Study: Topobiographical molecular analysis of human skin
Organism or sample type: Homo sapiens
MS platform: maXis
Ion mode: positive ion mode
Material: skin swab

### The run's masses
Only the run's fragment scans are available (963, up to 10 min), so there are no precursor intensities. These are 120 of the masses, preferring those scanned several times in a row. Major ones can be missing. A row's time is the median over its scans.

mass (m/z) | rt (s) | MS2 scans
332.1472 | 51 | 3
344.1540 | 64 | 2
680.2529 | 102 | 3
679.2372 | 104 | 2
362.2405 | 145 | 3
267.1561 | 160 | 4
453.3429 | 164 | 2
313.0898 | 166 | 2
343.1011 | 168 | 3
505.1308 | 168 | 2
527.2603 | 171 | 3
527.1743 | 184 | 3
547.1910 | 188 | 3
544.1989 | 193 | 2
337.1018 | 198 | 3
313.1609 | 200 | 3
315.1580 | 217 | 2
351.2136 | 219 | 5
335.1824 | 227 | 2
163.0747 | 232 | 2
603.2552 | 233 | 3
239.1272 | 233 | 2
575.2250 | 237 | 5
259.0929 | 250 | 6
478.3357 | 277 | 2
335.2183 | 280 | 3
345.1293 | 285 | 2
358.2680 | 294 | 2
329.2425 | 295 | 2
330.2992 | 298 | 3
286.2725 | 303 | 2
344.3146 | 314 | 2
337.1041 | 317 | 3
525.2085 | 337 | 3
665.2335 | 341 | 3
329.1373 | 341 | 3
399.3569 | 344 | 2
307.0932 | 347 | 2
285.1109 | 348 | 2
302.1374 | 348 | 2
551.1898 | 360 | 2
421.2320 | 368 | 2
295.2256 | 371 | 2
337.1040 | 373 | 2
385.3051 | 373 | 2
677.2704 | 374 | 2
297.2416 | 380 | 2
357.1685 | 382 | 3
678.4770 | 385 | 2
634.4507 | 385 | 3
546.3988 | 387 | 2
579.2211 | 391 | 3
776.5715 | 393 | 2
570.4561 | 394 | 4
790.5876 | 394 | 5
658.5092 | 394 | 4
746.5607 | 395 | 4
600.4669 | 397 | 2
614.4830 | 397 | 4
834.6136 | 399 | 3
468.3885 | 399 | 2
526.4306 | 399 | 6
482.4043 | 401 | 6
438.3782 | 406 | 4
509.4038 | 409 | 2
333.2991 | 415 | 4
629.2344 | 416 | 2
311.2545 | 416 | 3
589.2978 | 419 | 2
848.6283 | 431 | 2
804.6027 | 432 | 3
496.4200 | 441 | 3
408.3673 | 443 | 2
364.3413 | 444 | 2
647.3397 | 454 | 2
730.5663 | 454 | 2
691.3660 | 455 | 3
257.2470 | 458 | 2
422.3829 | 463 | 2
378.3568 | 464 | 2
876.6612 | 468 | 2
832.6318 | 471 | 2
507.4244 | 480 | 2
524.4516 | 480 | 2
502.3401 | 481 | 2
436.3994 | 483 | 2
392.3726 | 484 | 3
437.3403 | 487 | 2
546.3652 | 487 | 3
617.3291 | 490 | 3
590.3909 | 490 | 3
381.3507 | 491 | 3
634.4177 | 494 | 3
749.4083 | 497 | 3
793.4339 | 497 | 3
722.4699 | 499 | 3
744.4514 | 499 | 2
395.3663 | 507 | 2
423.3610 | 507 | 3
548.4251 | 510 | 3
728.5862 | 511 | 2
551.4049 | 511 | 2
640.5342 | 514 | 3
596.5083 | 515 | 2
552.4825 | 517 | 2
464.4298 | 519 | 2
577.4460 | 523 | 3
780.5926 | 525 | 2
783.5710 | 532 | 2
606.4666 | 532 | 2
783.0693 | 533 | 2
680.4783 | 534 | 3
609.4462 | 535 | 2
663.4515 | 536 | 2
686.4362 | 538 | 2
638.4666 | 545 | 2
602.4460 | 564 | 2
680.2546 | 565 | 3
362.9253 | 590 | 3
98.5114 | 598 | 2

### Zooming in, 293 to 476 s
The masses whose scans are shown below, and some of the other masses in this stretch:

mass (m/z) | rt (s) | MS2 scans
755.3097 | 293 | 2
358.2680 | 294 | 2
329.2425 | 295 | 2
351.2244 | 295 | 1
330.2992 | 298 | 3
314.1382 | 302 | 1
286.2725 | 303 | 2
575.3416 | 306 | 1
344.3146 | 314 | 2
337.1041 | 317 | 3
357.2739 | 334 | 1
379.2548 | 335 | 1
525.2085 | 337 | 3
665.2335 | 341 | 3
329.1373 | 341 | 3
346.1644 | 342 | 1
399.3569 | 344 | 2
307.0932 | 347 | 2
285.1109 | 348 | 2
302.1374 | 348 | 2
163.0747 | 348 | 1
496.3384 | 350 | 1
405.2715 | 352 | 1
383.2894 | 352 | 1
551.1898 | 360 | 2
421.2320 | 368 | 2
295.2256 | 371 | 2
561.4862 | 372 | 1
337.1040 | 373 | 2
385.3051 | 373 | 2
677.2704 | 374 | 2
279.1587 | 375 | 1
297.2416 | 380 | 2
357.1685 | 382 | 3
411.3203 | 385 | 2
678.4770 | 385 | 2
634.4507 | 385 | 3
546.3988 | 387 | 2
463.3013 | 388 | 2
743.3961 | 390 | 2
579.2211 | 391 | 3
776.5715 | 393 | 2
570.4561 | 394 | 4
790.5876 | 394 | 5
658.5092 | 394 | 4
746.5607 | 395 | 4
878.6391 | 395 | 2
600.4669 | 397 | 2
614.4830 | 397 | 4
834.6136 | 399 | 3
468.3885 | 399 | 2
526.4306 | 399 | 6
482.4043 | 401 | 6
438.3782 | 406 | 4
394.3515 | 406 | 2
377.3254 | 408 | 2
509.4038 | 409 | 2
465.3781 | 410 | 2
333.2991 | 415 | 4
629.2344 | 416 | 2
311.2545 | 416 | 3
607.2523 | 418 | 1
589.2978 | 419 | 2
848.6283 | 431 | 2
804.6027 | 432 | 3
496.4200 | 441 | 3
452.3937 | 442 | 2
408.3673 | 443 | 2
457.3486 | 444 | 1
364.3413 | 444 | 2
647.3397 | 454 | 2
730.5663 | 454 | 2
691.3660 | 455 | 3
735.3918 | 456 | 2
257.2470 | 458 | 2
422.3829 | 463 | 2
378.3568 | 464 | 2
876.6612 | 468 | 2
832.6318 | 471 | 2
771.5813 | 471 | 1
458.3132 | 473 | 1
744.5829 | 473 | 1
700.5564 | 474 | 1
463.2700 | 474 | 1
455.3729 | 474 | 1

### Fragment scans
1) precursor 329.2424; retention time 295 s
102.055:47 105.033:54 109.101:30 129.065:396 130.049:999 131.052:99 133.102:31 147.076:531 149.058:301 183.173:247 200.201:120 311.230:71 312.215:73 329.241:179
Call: [M+H]+ of C17H32N2O4; a weak lead is 5-amino-2-(dodecanoylamino)-5-oxopentanoic acid, CCCCCCCCCCCC(=O)NC(CCC(N)=O)C(=O)O or something close to it. Confidence 0.61.
Assigned peaks:
102.055: C4H8NO2+
105.033: C7H5O+
129.065: C5H9N2O2+
130.049: C5H8NO3+
147.076: C5H11N2O3+
149.058: C9H9O2+
183.173: C12H23O+
200.201: C12H26NO+
311.230: C17H31N2O3+
312.215: C17H30NO4+
329.241: C17H33N2O4+ (precursor)

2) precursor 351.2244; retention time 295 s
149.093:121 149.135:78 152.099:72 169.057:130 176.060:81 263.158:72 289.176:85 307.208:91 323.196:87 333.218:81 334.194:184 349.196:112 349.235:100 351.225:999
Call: Appears at about the same time as scan 1, and together they fit one molecule, C17H32N2O4, as [M+H]+ there and [M+Na]+ here. [M+Na]+ of C17H32N2O4; a weak lead is 5-amino-2-(dodecanoylamino)-5-oxopentanoic acid, CCCCCCCCCCCC(=O)NC(CCC(N)=O)C(=O)O or something close to it. This ion alone may not settle the call. Confidence 0.58.
Assigned peaks:
169.057: C5H10N2NaO3+
263.158: C14H24NaO3+
289.176: C16H26NaO3+
334.194: C17H29NNaO4+
351.225: C17H32N2NaO4+ (precursor)

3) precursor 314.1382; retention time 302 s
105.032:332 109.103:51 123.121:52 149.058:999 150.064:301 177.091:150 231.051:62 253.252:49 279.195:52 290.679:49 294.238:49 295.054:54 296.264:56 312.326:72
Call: Composition C18H20NO4+; not identified further. Confidence 0.94.
Assigned peaks:
105.032: C7H5O+
149.058: C9H9O2+
177.091: C11H13O2+

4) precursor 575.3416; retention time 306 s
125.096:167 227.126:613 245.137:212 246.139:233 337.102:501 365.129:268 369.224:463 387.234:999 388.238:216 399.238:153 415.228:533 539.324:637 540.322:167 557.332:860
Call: Ion C29H51O11+, likely [M+H]+ of C29H50O11; structure open. Confidence 0.91.
Assigned peaks:
125.096: C8H13O+
227.126: C12H19O4+
245.137: C12H21O5+
369.224: C20H33O6+
387.234: C20H35O7+
399.238: C21H35O7+
415.228: C21H35O8+
539.324: C29H47O9+
557.332: C29H49O10+

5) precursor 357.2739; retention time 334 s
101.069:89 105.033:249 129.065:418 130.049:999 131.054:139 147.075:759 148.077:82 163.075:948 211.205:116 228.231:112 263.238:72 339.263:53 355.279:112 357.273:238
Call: Gln-C14:0, CCCCCCCCCCCCCC(=O)NC(CCC(N)=O)C(=O)O or a close isomer (C19H36N2O4, [M+H]+). Confidence 0.90.
Structure candidates for C19H36N2O4 [M+H]+, most likely first:
Gln-C14:0, CCCCCCCCCCCCCC(=O)NC(CCC(N)=O)C(=O)O, p=0.46
something else, p=0.54
Assigned peaks:
101.069: C4H9N2O+
105.033: C7H5O+
129.065: C5H9N2O2+
130.049: C5H8NO3+
147.075: C5H11N2O3+
163.075: C10H11O2+
211.205: C14H27O+
228.231: C14H30NO+
263.238: C18H31O+
339.263: C19H35N2O3+
357.273: C19H37N2O4+ (precursor)

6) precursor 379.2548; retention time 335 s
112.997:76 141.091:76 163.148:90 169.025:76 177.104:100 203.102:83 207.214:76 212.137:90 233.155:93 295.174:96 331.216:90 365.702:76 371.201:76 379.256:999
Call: Elutes with scan 5, and the two masses fit one molecule, C19H36N2O4, as [M+H]+ there and [M+Na]+ here. So this ion is probably C19H36N2NaO4+.

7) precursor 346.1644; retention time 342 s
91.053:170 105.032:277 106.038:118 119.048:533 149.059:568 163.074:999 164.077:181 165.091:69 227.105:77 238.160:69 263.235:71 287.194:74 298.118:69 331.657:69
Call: Ion C19H24NO5+, likely [M+NH4]+ of C19H20O5; structure open. Confidence 0.93.
Structure candidates for C19H20O5 [M+NH4]+, most likely first:
2-(2-benzoyloxyethoxy)ethyl 4-methylbenzoate, Cc1ccc(C(=O)OCCOCCOC(=O)c2ccccc2)cc1, p=0.40
something else, p=0.60
Assigned peaks:
91.053: C7H7+
105.032: C7H5O+
119.048: C8H7O+
149.059: C9H9O2+
163.074: C10H11O2+
165.091: C10H13O2+
227.105: C15H15O2+
238.160: C17H20N+

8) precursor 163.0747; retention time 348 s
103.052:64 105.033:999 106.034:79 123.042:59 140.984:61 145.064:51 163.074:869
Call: Composition C10H11O2+; not identified further. Confidence 1.00.
Structure candidates, most likely first:
Allyl benzoate, C=CCOC(=O)c1ccccc1 as [M+H]+, p=0.21
Benzoylacetone, CC(=O)CC(=O)c1ccccc1 as [M+H]+, p=0.11
3-hydroxypropyl benzoate, O=C(OCCCO)c1ccccc1 as [M+H-H2O]+, p=0.06
something else, p=0.62
Assigned peaks:
103.052: C8H7+
105.033: C7H5O+
123.042: C7H7O2+
145.064: C10H9O+
163.074: C10H11O2+ (precursor)

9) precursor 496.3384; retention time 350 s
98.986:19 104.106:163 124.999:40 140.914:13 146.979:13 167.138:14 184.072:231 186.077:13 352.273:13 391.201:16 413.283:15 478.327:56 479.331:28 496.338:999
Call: Composition C24H51NO7P+; not identified further. Confidence 1.00.
Assigned peaks:
104.106: C5H14NO+
124.999: C2H6O4P+
184.072: C5H15NO4P+
478.327: C24H49NO6P+
496.338: C24H51NO7P+ (precursor)

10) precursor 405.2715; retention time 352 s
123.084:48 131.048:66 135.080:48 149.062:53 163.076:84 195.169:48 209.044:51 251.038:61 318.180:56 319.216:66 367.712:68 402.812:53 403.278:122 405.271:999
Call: Composition C21H38N2NaO4+; not identified further. This ion alone may not settle the call.

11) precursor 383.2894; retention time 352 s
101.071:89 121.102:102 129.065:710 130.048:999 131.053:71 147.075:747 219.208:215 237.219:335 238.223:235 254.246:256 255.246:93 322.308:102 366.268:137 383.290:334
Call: Ion C21H39N2O4+, likely [M+H]+ of C21H38N2O4; structure open. Confidence 0.89.
Assigned peaks:
101.071: C4H9N2O+
129.065: C5H9N2O2+
130.048: C5H8NO3+
147.075: C5H11N2O3+
237.219: C16H29O+
254.246: C16H32NO+
383.290: C21H39N2O4+ (precursor)

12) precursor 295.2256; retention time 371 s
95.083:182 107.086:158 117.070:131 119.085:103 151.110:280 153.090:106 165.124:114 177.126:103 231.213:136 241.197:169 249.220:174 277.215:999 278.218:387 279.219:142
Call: Composition C18H31O3+; not identified further. Confidence 0.99.
Assigned peaks:
107.086: C8H11+
117.070: C9H9+
119.085: C9H11+
151.110: C10H15O+
153.090: C9H13O2+
177.126: C12H17O+
249.220: C17H29O+
277.215: C18H29O2+

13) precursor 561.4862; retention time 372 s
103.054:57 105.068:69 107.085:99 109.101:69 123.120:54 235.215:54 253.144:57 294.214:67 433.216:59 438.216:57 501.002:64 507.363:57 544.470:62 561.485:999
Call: Ion formula probably C36H65O4+. This ion alone may not settle the call.

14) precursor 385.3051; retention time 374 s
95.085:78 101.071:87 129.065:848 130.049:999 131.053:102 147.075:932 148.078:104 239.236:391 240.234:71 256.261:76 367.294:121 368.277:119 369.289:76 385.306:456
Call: [M+H]+ of C21H40N2O4; probably Gln-C16:0, CCCCCCCCCCCCCCCC(=O)NC(CCC(N)=O)C(=O)O or a near isomer. Confidence 0.79.
Structure candidates for C21H40N2O4 [M+H]+, most likely first:
Gln-C16:0, CCCCCCCCCCCCCCCC(=O)NC(CCC(N)=O)C(=O)O, p=0.32
[(2S)-2,5-diamino-5-oxopentanoyl] hexadecanoate, CCCCCCCCCCCCCCCC(=O)OC(=O)C(N)CCC(N)=O, p=0.08
2-amino-5-(hexadecanoylamino)-5-oxopentanoic acid, CCCCCCCCCCCCCCCC(=O)NC(=O)CCC(N)C(=O)O, p=0.03
something else, p=0.57
Assigned peaks:
95.085: C7H11+
101.071: C4H9N2O+
129.065: C5H9N2O2+
130.049: C5H8NO3+
147.075: C5H11N2O3+
239.236: C16H31O+
256.261: C16H34NO+
367.294: C21H39N2O3+
368.277: C21H38NO4+
385.306: C21H41N2O4+ (precursor)

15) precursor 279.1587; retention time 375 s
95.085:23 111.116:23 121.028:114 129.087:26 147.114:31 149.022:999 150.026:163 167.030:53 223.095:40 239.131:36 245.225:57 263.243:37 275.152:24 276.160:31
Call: Ion C16H23O4+, likely [M+H]+ of C16H22O4; structure open. Confidence 0.90.
Structure candidates for C16H22O4 [M+H]+, most likely first:
Octyl hydrogen phthalate, CCCCCCCCOC(=O)c1ccccc1C(=O)O, p=0.07
Diisobutyl phthalate, CC(C)COC(=O)c1ccccc1C(=O)OCC(C)C, p=0.05
something else, p=0.88
Assigned peaks:
121.028: C7H5O2+
149.022: C8H5O3+
223.095: C12H15O4+

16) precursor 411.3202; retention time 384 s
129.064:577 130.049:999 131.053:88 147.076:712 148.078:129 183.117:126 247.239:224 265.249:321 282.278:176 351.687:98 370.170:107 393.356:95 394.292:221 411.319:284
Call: Ion C23H43N2O4+, likely [M+H]+ of C23H42N2O4; structure open. Confidence 0.83.
Assigned peaks:
129.064: C5H9N2O2+
130.049: C5H8NO3+
147.076: C5H11N2O3+
183.117: C14H15+
265.249: C18H33O+
282.278: C18H36NO+
394.292: C23H40NO4+
411.319: C23H43N2O4+ (precursor)

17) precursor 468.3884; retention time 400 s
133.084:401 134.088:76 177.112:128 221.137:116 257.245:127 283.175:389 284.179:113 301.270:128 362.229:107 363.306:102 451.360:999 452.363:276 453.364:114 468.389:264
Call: Ion C24H54NO7+, likely [M+NH4]+ of C24H50O7; structure open. Confidence 0.90.
Structure candidates for C24H50O7 [M+NH4]+, most likely first:
Hexaethylene glycol monododecyl ether, CCCCCCCCCCCCOCCOCCOCCOCCOCCOCCO, p=0.37
something else, p=0.63
Assigned peaks:
257.245: C16H33O2+
283.175: C12H27O7+
363.306: C20H43O5+
451.360: C24H51O7+

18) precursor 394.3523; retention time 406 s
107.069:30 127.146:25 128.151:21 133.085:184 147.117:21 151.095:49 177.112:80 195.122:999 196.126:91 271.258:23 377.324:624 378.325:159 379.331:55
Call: Ion C21H48NO5+, likely [M+NH4]+ of C21H44O5; structure open. Confidence 0.91.
Structure candidates for C21H44O5 [M+NH4]+, most likely first:
2-[2-[2-(2-tridecoxyethoxy)ethoxy]ethoxy]ethanol, CCCCCCCCCCCCCOCCOCCOCCOCCO, p=0.25
2-[2-[2-[2-(11-methyldodecoxy)ethoxy]ethoxy]ethoxy]ethanol, CC(C)CCCCCCCCCCOCCOCCOCCOCCO, p=0.03
something else, p=0.72
Assigned peaks:
151.095: C6H15O4+
195.122: C8H19O5+
377.324: C21H45O5+

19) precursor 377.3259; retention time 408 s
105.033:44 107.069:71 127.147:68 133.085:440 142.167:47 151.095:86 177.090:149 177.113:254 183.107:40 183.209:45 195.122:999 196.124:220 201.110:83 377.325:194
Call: Comes out with scan 18, and together they fit one molecule, C21H44O5, as [M+NH4]+ there and [M+H]+ here. [M+H]+ of C21H44O5; a weak lead is 2-[2-[2-(2-tridecoxyethoxy)ethoxy]ethoxy]ethanol, CCCCCCCCCCCCCOCCOCCOCCOCCO or something close to it. Confidence 0.53. Likely class: Organooxygen compounds.
Assigned peaks:
107.069: C4H11O3+
127.147: C9H19+
151.095: C6H15O4+
183.209: C13H27+
195.122: C8H19O5+
377.325: C21H45O5+ (precursor)

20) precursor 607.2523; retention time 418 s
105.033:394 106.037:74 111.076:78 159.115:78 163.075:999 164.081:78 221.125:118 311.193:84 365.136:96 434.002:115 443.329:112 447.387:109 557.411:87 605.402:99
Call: Composition C34H39O10+; not identified further. This ion alone may not settle the call. Confidence 0.96.
Assigned peaks:
105.033: C7H5O+
159.115: C12H15+
163.075: C10H11O2+
365.136: C22H21O5+

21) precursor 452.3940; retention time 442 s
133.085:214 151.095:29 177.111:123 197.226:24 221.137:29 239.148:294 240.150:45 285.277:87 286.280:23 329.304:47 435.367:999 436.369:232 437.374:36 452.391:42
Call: [M+NH4]+ of C24H50O6; a weak lead is CCCCCCCCCCCCCCOCCOCCOCCOCCOCCO or something close to it. Confidence 0.65.
Assigned peaks:
239.148: C10H23O6+
435.367: C24H51O6+
452.391: C24H54NO6+ (precursor)

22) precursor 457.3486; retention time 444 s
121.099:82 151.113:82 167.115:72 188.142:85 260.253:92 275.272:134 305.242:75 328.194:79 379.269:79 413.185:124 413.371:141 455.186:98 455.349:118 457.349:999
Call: Appears at about the same time as scan 21, and together they fit one molecule, C24H50O6, as [M+NH4]+ there and [M+Na]+ here. That would make the ion C24H50NaO6+.

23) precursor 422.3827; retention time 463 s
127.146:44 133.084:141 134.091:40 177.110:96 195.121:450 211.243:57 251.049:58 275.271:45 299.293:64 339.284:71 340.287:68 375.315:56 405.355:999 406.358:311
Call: Ion C23H52NO5+, likely [M+NH4]+ of C23H48O5; structure open. Confidence 0.94.
Structure candidates for C23H48O5 [M+NH4]+, most likely first:
2-[2-[2-(2-pentadecoxyethoxy)ethoxy]ethoxy]ethanol, CCCCCCCCCCCCCCCOCCOCCOCCOCCO, p=0.46
CC(C)CCCC(C)CCCC(C)CCOCCOCCOCCOCCO, p=0.03
something else, p=0.51
Assigned peaks:
127.146: C9H19+
195.121: C8H19O5+
211.243: C15H31+
275.271: C20H35+
405.355: C23H49O5+

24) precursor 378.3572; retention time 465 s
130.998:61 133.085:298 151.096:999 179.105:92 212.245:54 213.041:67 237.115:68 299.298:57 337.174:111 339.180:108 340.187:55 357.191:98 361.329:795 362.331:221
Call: Ion C21H48NO4+, likely [M+NH4]+ of C21H44O4; structure open. Confidence 0.93.
Structure candidates for C21H44O4 [M+NH4]+, most likely first:
2-[2-(2-pentadecoxyethoxy)ethoxy]ethanol, CCCCCCCCCCCCCCCOCCOCCOCCO, p=0.23
CC(C)CCCCCCCCCCCCOCCOCCOCCO (in silico), p=0.04
something else, p=0.73
Assigned peaks:
151.096: C6H15O4+
361.329: C21H45O4+

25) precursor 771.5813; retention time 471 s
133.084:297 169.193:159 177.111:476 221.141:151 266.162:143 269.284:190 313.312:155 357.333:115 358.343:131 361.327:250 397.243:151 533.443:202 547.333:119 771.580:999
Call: Ion formula probably C40H83O13+. Confidence 0.58.
Structure candidates for C40H82O13 [M+H]+, most likely first:
CCCCCCCCCCCCCCCCOCCOCCOCCOCCOCCOCCOCCOCCOCCOCCOCCOCCO, p=0.37
CCCCCCCCCCCCC(CC)COCCOCCOCCOCCOCCOCCOCCOCCOCCOCCOCCOCCO, p=0.03
something else, p=0.60
Assigned peaks:
133.084: C6H13O3+
169.193: C12H25+
177.111: C8H17O4+
269.284: C18H37O+
313.312: C20H41O2+
357.333: C22H45O3+
361.327: C21H45O4+
397.243: C18H37O9+
533.443: C30H61O7+
547.333: C24H51O13+
771.580: C40H83O13+ (precursor)

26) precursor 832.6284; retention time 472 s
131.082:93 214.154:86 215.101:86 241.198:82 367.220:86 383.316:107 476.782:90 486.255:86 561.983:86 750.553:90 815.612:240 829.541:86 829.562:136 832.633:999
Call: Composition C42H90NO14+; not identified further. This scan alone may not settle the call.

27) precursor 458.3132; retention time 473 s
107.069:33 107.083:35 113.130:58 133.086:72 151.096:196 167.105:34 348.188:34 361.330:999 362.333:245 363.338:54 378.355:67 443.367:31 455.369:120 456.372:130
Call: [M+NH4]+ of C21H44O7S; a weak lead is 2-[2-(2-pentadecoxyethoxy)ethoxy]ethyl hydrogen sulfate, CCCCCCCCCCCCCCCOCCOCCOCCOS(=O)(=O)O or something close to it. Confidence 0.59.
Assigned peaks:
113.130: C8H17+
133.086: C6H13O3+
151.096: C6H15O4+
361.330: C21H45O4+

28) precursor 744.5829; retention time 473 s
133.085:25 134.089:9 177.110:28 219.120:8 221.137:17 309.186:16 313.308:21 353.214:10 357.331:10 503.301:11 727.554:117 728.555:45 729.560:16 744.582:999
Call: Composition C38H82NO12+; not identified further. Confidence 0.97.
Assigned peaks:
133.085: C6H13O3+
177.110: C8H17O4+
219.120: C10H19O5+
221.137: C10H21O5+
313.308: C20H41O2+
353.214: C16H33O8+
357.331: C22H45O3+
503.301: C22H47O12+
727.554: C38H79O12+
744.582: C38H82NO12+ (precursor)

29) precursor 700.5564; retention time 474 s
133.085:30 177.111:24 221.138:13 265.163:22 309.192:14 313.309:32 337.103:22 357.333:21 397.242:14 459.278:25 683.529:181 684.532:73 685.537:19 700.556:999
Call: Ion C36H78NO11+, likely [M+NH4]+ of C36H74O11; structure open. Confidence 0.95.
Structure candidates for C36H74O11 [M+NH4]+, most likely first:
CCCCCCCCCCCCCCCCOCCOCCOCCOCCOCCOCCOCCOCCOCCOCCO, p=0.48
something else, p=0.52
Assigned peaks:
133.085: C6H13O3+
177.111: C8H17O4+
221.138: C10H21O5+
265.163: C12H25O6+
313.309: C20H41O2+
357.333: C22H45O3+
459.278: C20H43O11+
683.529: C36H75O11+
700.556: C36H78NO11+ (precursor)

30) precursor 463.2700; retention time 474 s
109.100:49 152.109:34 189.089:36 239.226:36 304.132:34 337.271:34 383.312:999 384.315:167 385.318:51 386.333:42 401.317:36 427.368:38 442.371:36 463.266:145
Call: Elutes with scan 27, and the two masses fit one molecule, C21H44O7S, as [M+NH4]+ there and [M+Na]+ here. The ion is then C21H44NaO7S+.
Structure candidates for C21H44O7S [M+Na]+, most likely first:
2-[2-(2-pentadecoxyethoxy)ethoxy]ethyl hydrogen sulfate, CCCCCCCCCCCCCCCOCCOCCOCCOS(=O)(=O)O, p=0.38
something else, p=0.62
Assigned peaks:
109.100: C8H13+
383.312: C21H44NaO4+
463.266: C21H44NaO7S+ (precursor)

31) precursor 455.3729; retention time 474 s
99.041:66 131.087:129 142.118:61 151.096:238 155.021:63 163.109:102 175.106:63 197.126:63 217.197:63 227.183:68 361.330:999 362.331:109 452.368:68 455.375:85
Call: Ion formula probably C27H51O5+.
Assigned peaks:
151.096: C6H15O4+
163.109: C11H15O+
361.330: C21H45O4+
455.375: C27H51O5+ (precursor)

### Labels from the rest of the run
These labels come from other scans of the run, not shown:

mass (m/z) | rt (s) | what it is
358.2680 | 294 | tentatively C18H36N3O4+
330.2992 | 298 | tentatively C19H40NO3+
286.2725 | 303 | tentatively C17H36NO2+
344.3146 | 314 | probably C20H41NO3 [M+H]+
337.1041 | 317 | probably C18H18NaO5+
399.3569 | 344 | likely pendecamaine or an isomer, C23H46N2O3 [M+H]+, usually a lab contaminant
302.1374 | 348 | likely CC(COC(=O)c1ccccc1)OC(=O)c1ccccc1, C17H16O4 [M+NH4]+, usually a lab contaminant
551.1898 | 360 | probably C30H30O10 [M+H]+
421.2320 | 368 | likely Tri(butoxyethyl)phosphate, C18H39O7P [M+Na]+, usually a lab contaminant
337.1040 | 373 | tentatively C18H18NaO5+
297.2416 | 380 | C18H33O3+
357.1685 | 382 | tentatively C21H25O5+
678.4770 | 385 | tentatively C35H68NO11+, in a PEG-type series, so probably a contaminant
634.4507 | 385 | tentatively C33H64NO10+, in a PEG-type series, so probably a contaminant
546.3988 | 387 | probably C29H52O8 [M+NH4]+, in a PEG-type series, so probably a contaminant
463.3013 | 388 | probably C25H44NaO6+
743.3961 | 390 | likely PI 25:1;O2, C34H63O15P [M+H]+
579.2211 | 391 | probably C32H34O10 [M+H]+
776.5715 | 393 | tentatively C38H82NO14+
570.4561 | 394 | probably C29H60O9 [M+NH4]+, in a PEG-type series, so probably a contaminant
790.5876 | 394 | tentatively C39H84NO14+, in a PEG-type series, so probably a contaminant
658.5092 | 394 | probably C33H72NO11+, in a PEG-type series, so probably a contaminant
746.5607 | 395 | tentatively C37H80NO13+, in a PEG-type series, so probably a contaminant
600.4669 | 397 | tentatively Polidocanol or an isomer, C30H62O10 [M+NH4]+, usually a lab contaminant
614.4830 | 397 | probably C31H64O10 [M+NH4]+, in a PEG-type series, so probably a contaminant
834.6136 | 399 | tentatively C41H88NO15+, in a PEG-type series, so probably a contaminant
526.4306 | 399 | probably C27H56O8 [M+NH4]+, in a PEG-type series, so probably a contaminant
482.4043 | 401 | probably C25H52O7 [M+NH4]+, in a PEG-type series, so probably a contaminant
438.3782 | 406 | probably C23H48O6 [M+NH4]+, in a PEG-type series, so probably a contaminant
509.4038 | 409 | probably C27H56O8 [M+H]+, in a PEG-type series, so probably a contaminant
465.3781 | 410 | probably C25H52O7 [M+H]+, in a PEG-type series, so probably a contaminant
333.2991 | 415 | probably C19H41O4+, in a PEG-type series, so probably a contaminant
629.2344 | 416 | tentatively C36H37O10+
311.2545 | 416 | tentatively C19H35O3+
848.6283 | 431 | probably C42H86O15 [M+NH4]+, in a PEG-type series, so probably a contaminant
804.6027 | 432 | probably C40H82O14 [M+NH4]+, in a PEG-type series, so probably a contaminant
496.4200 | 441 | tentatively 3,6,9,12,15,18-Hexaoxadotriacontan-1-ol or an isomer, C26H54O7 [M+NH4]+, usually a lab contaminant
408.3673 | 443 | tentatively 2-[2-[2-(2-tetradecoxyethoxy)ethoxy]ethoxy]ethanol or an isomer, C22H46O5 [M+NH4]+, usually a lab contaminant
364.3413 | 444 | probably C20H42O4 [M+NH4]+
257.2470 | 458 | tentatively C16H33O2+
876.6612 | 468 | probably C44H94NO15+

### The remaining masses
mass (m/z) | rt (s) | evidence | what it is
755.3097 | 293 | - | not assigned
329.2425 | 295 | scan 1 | tentatively 5-amino-2-(dodecanoylamino)-5-oxopentanoic acid or an isomer, C17H32N2O4 [M+H]+
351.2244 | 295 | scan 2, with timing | probably [M+Na]+ of the molecule that gives 329.2425 (C17H32N2O4)
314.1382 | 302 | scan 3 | C18H20NO4+
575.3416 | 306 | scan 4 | probably C29H50O11 [M+H]+
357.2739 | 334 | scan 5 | Gln-C14:0 or an isomer, C19H36N2O4 [M+H]+
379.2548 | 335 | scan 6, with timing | probably [M+Na]+ of the molecule that gives 357.2739 (Gln-C14:0 or an isomer)
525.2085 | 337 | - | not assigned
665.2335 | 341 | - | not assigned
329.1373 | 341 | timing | probably [M+H]+ of the molecule that gives 346.1644 (C19H20O5)
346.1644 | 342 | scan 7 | probably C19H20O5 [M+NH4]+
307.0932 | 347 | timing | probably [M+Na]+ of the molecule that gives 302.1374 (likely CC(COC(=O)c1ccccc1)OC(=O)c1ccccc1), usually a lab contaminant
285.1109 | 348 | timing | probably [M+H]+ of the molecule that gives 302.1374 (likely CC(COC(=O)c1ccccc1)OC(=O)c1ccccc1), usually a lab contaminant
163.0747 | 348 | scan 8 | C10H11O2+
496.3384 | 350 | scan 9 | C24H51NO7P+
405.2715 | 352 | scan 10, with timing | probably [M+Na]+ of the molecule that gives 383.2894 (C21H38N2O4)
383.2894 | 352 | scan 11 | probably C21H38N2O4 [M+H]+
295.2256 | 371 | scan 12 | C18H31O3+
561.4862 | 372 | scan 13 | tentatively C36H65O4+
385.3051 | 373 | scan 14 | likely Gln-C16:0 or an isomer, C21H40N2O4 [M+H]+
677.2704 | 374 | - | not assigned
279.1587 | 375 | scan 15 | probably C16H22O4 [M+H]+
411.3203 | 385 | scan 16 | probably C23H42N2O4 [M+H]+
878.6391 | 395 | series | probably an ethoxylated polymer, in a series with steps of C2H4O
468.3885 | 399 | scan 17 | probably C24H50O7 [M+NH4]+
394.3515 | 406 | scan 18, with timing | probably [M+NH4]+ of the molecule that gives 377.3254 (C21H44O5), usually a lab contaminant
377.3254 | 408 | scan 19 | tentatively 2-[2-[2-(2-tridecoxyethoxy)ethoxy]ethoxy]ethanol or an isomer, C21H44O5 [M+H]+, usually a lab contaminant
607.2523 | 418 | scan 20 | probably C34H39O10+
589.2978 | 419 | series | probably an ethoxylated polymer, in a series with steps of C2H4O
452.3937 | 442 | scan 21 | tentatively CCCCCCCCCCCCCCOCCOCCOCCOCCOCCO or an isomer, C24H50O6 [M+NH4]+, usually a lab contaminant
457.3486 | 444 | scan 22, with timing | probably [M+Na]+ of the molecule that gives 452.3937 (tentatively CCCCCCCCCCCCCCOCCOCCOCCOCCOCCO or an isomer), usually a lab contaminant
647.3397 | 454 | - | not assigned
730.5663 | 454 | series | probably an ethoxylated polymer, in a series with steps of C2H4O
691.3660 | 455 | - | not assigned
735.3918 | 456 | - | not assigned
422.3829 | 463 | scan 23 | probably C23H48O5 [M+NH4]+
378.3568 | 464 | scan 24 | probably C21H44O4 [M+NH4]+
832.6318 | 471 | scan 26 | probably C42H90NO14+
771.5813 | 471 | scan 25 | tentatively C40H83O13+
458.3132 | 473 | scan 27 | tentatively 2-[2-(2-pentadecoxyethoxy)ethoxy]ethyl hydrogen sulfate or an isomer, C21H44O7S [M+NH4]+, usually a lab contaminant
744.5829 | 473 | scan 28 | C38H82NO12+, in a PEG-type series, so probably a contaminant
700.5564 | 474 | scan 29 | probably C36H74O11 [M+NH4]+, in a PEG-type series, so probably a contaminant
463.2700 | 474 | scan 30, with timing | probably [M+Na]+ of the molecule that gives 458.3132 (C21H44O7S), usually a lab contaminant
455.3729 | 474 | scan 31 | tentatively C27H51O5+

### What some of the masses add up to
- At 295 s, 2 masses probably come from one molecule, tentatively 5-amino-2-(dodecanoylamino)-5-oxopentanoic acid or an isomer (C17H32N2O4): 329.2425 [M+H]+ and 351.2244 [M+Na]+.
- At 334 s, 2 masses probably come from one molecule, Gln-C14:0 or an isomer (C19H36N2O4): 357.2739 [M+H]+ and 379.2548 [M+Na]+.
- At 342 s, 2 masses probably come from one molecule, C19H20O5: 346.1644 [M+NH4]+ and 329.1373 [M+H]+.
- At 348 s, 3 masses probably come from one molecule, likely CC(COC(=O)c1ccccc1)OC(=O)c1ccccc1 (C17H16O4), usually a lab contaminant: 302.1374 [M+NH4]+, 285.1109 [M+H]+ and 307.0932 [M+Na]+.
- At 352 s, 2 masses probably come from one molecule, C21H38N2O4: 383.2894 [M+H]+ and 405.2715 [M+Na]+.
- At 408 s, 2 masses probably come from one molecule, tentatively 2-[2-[2-(2-tridecoxyethoxy)ethoxy]ethoxy]ethanol or an isomer (C21H44O5), usually a lab contaminant: 377.3254 [M+H]+ and 394.3515 [M+NH4]+.
- At 442 s, 2 masses probably come from one molecule, tentatively CCCCCCCCCCCCCCOCCOCCOCCOCCOCCO or an isomer (C24H50O6), usually a lab contaminant: 452.3937 [M+NH4]+ and 457.3486 [M+Na]+.
- At 473 s, 2 masses probably come from one molecule, tentatively 2-[2-(2-pentadecoxyethoxy)ethoxy]ethyl hydrogen sulfate or an isomer (C21H44O7S), usually a lab contaminant: 458.3132 [M+NH4]+ and 463.2700 [M+Na]+.